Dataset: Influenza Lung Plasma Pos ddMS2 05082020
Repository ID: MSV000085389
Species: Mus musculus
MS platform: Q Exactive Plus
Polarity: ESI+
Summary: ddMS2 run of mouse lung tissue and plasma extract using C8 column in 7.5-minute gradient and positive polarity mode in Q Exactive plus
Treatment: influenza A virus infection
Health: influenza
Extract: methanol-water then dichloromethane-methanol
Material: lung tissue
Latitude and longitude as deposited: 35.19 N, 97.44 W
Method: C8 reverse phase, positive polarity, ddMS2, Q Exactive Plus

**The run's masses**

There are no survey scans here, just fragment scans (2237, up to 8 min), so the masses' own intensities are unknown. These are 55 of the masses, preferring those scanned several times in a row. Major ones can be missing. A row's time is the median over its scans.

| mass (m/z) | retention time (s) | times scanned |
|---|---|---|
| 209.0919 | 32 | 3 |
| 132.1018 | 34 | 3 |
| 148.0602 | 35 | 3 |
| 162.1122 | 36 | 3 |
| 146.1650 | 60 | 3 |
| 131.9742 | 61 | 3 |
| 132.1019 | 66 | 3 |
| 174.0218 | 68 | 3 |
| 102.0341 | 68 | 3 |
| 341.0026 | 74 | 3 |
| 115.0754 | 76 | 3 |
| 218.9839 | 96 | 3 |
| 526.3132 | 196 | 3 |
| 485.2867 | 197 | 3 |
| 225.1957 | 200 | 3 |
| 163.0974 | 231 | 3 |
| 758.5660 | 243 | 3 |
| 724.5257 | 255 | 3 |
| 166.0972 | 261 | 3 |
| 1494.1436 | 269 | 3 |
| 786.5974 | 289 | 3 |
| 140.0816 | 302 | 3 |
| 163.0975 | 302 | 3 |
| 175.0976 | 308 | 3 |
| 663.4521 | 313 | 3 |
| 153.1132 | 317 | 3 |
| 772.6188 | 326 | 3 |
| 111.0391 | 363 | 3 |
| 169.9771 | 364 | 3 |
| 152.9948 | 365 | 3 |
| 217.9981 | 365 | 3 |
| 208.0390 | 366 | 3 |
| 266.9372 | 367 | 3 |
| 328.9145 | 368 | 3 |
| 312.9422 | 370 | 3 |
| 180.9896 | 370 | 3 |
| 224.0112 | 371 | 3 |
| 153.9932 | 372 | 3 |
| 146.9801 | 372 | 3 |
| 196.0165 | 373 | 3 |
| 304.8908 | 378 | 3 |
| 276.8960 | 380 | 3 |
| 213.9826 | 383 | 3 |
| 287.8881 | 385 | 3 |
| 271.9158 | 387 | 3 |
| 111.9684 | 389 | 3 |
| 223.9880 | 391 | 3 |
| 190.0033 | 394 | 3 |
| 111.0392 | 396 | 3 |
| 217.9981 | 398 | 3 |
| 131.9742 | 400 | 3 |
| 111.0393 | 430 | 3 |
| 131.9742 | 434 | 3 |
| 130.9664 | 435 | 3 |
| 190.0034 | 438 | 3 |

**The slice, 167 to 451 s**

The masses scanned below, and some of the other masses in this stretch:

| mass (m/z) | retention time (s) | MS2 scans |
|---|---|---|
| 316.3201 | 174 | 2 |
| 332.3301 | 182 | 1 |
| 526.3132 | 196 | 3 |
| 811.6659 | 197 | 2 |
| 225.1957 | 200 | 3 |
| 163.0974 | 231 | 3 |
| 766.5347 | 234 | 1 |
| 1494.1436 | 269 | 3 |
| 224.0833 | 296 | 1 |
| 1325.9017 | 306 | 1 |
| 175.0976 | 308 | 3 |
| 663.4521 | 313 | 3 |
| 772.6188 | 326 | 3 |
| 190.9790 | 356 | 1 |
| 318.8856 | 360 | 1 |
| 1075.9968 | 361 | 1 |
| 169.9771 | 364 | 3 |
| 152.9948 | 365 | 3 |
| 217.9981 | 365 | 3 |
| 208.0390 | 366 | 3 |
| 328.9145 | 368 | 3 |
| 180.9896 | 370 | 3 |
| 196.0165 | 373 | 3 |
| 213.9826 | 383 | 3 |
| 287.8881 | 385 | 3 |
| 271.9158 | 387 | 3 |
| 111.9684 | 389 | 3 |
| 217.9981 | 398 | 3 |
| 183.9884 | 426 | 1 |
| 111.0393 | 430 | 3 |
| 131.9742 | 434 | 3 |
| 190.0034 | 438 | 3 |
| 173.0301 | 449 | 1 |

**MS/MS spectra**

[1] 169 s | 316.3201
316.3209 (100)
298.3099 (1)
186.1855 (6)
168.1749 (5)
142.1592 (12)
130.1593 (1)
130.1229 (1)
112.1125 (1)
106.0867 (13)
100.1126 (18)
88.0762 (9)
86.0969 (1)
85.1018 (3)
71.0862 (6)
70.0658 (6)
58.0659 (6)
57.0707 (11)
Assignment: C19H42NO2+; most likely C19H41NO2 as [M+H]+. No structure assigned. This scan alone may not settle the call. Estimated probability 0.79.
Structure candidates for C19H41NO2 [M+H]+, most likely first: 1-(dibutylamino)-3-octoxypropan-2-ol, CCCCCCCCOCC(O)CN(CCCC)CCCC 0.30; not listed 0.70
Fragment ions: 57.0707 C4H9+; 58.0659 C3H8N+; 70.0658 C4H8N+; 71.0862 C5H11+; 85.1018 C6H13+; 86.0969 C5H12N+; 88.0762 C4H10NO+; 100.1126 C6H14N+; 106.0867 C4H12NO2+; 112.1125 C7H14N+; 130.1229 C7H16NO+; 130.1593 C8H20N+; 142.1592 C9H20N+; 168.1749 C11H22N+; 186.1855 C11H24NO+; 316.3209 C19H42NO2+ precursor

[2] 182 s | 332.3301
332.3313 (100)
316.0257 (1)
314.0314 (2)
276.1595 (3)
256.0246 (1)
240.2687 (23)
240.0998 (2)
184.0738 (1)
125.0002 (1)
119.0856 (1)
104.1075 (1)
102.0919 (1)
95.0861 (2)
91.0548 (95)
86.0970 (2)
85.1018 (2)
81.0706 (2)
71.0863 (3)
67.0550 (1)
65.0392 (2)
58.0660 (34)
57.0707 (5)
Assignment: Tentatively Benzyl-dimethyl-tetradecylammonium, CCCCCCCCCCCCCC[N+](C)(C)Cc1ccccc1 or a related isomer (C23H42N, [M]+). Estimated probability 0.68.
Fragment ions: 57.0707 C4H9+; 58.0660 C3H8N+; 91.0548 C7H7+; 240.2687 C16H34N+ (loss of C7H8); 332.3313 C23H42N+ precursor

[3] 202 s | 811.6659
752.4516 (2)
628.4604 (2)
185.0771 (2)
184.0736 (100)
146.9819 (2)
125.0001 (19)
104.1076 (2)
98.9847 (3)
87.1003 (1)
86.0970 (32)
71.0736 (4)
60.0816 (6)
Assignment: Likely the lipid SM 42:3;O2 (C47H91N2O6P, [M+H]+). Estimated probability 0.78.
Fragment ions: 60.0816 C3H10N+; 86.0970 C5H12N+; 125.0001 C2H6O4P+; 184.0736 C5H15NO4P+

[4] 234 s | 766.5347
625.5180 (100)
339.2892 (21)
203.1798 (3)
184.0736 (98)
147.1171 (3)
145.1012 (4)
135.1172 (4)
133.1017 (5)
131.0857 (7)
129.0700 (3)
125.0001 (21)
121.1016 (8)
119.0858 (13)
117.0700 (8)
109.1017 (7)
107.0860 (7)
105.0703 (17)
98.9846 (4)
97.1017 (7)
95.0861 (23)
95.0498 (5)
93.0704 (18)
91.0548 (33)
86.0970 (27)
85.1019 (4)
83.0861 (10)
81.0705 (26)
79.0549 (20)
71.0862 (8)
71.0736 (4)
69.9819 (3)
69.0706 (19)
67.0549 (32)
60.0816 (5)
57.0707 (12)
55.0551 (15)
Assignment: Composition C43H77NO8P+; not identified further. Estimated probability 0.98. Likely class: Glycerophospholipids.
Fragment ions: 55.0551 C4H7+; 57.0707 C4H9+; 60.0816 C3H10N+; 67.0549 C5H7+; 69.0706 C5H9+; 71.0862 C5H11+; 79.0549 C6H7+; 81.0705 C6H9+; 83.0861 C6H11+; 85.1019 C6H13+; 86.0970 C5H12N+; 91.0548 C7H7+; 93.0704 C7H9+; 95.0498 C6H7O+; 95.0861 C7H11+; 97.1017 C7H13+; 98.9846 H4O4P+; 105.0703 C8H9+; 107.0860 C8H11+; 109.1017 C8H13+; 117.0700 C9H9+; 119.0858 C9H11+; 121.1016 C9H13+; 125.0001 C2H6O4P+; 131.0857 C10H11+; 133.1017 C10H13+; 135.1172 C10H15+; 184.0736 C5H15NO4P+; 339.2892 C21H39O3+

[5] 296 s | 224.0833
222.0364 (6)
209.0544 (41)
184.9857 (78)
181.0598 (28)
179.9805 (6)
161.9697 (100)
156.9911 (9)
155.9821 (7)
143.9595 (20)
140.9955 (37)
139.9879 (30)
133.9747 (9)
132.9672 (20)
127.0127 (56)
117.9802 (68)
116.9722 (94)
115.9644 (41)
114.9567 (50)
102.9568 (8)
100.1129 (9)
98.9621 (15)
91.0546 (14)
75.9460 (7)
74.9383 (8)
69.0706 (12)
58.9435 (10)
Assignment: Composition C12H15ClNO+; not identified further. This scan alone may not settle the call. Some main peaks are unassigned, so the spectrum may be mixed.

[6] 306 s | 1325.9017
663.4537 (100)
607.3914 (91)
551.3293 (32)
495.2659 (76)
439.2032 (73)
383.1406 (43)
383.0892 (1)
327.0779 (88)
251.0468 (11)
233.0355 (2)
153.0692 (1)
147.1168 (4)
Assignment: Ion formula probably C84H127O8P2+. Another ion of the same compound would help confirm this. Estimated probability 0.79.
Fragment ions: 251.0468 C12H12O4P+

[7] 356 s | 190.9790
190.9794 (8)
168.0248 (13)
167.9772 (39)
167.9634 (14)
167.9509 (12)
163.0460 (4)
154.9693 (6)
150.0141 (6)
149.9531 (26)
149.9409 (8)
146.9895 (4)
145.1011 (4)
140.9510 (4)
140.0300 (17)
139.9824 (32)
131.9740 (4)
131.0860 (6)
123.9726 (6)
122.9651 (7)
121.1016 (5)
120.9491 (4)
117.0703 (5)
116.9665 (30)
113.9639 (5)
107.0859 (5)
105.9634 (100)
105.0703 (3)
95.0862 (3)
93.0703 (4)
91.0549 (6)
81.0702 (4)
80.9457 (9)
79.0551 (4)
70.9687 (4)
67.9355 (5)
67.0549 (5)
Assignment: Likely inorganic or metal-containing ion. This scan alone may not settle the call. Estimated probability 0.78.

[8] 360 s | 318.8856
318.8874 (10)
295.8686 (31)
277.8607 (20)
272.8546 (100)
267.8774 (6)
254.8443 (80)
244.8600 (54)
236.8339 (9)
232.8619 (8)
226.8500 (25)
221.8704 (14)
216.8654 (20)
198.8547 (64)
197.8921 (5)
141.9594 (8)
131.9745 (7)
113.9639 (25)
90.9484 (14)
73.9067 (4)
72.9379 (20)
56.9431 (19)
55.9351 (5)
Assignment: Likely inorganic or metal-containing ion. Estimated probability 0.80.

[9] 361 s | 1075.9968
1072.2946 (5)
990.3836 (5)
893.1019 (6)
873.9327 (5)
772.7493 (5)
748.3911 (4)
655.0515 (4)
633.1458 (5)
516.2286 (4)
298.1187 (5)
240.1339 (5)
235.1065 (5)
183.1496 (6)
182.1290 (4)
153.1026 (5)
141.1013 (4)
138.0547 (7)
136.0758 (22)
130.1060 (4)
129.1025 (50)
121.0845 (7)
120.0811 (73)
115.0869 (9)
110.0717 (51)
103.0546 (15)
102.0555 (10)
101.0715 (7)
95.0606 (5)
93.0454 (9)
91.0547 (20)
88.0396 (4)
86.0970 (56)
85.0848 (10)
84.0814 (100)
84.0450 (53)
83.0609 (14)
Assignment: By mass alone: 120.0811 C8H10N+, 115.0869 C5H11N2O+, 110.0717 C5H8N3+, 103.0546 C8H7+, 102.0555 C4H8NO2+, 101.0715 C4H9N2O+, 95.0606 C5H7N2+, 93.0454 C5H5N2+, 91.0547 C7H7+, 86.0970 C5H12N+, 84.0814 C5H10N+, 84.0450 C4H6NO+, 83.0609 C4H7N2+. Commonly read as 120.0811 (phenylalanine immonium), 110.0717 (histidine immonium), 91.0547 (benzyl or tropylium), though other structures fit.

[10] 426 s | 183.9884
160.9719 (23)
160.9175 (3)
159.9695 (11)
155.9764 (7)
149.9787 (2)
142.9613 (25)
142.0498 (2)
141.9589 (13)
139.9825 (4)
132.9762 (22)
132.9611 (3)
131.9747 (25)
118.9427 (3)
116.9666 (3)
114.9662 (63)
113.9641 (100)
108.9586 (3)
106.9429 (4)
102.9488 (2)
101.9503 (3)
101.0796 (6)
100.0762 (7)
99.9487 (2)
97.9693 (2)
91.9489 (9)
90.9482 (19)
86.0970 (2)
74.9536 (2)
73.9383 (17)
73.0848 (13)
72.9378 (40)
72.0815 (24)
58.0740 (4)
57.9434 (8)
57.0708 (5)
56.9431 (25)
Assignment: Likely inorganic or metal-containing ion. Estimated probability 0.80.

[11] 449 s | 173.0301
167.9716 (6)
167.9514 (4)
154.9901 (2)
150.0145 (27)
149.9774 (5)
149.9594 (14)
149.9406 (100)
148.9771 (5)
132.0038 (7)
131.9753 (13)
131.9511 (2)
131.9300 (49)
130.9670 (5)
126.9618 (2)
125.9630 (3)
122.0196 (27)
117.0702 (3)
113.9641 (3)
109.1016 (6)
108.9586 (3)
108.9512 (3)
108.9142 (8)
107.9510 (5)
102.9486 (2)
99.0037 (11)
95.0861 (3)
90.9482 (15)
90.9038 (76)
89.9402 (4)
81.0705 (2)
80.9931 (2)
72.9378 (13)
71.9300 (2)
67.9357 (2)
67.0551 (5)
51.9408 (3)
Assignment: Unassigned.

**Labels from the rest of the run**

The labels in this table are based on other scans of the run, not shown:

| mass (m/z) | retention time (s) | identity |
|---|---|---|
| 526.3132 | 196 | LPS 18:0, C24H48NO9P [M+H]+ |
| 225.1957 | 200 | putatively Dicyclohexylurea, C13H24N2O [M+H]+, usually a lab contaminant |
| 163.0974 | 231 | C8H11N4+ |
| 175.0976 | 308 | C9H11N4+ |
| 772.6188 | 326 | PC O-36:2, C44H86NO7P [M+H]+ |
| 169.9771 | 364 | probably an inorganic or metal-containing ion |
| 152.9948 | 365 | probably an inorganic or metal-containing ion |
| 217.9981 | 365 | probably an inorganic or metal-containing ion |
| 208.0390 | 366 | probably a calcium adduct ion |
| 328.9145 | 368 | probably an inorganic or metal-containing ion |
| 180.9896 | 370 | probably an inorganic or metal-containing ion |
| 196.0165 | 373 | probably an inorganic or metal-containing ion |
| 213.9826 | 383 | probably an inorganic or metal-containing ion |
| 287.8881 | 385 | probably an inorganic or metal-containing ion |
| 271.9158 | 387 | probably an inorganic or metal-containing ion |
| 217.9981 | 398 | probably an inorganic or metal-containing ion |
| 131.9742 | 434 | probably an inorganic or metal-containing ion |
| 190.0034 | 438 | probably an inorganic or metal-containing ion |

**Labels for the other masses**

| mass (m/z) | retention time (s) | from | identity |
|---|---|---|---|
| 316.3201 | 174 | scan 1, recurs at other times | probably C19H41NO2 [M+H]+ (perhaps background, or a peak's tail) |
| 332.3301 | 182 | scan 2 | tentatively Benzyl-dimethyl-tetradecylammonium or an isomer, C23H42N [M]+, usually a lab contaminant |
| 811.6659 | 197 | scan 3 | likely SM 42:3;O2, C47H91N2O6P [M+H]+ |
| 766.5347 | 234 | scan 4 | C43H77NO8P+ |
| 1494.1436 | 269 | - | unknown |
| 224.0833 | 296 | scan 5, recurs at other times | probably C12H15ClNO+ (the spectrum may be mixed) (perhaps background, or a peak's tail) |
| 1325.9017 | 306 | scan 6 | tentatively C84H127O8P2+ |
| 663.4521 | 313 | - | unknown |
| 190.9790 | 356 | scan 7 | probably an inorganic or metal-containing ion |
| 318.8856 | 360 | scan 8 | probably an inorganic or metal-containing ion |
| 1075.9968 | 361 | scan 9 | unknown |
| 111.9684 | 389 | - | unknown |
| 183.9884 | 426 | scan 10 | probably an inorganic or metal-containing ion |
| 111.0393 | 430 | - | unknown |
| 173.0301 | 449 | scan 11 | unknown |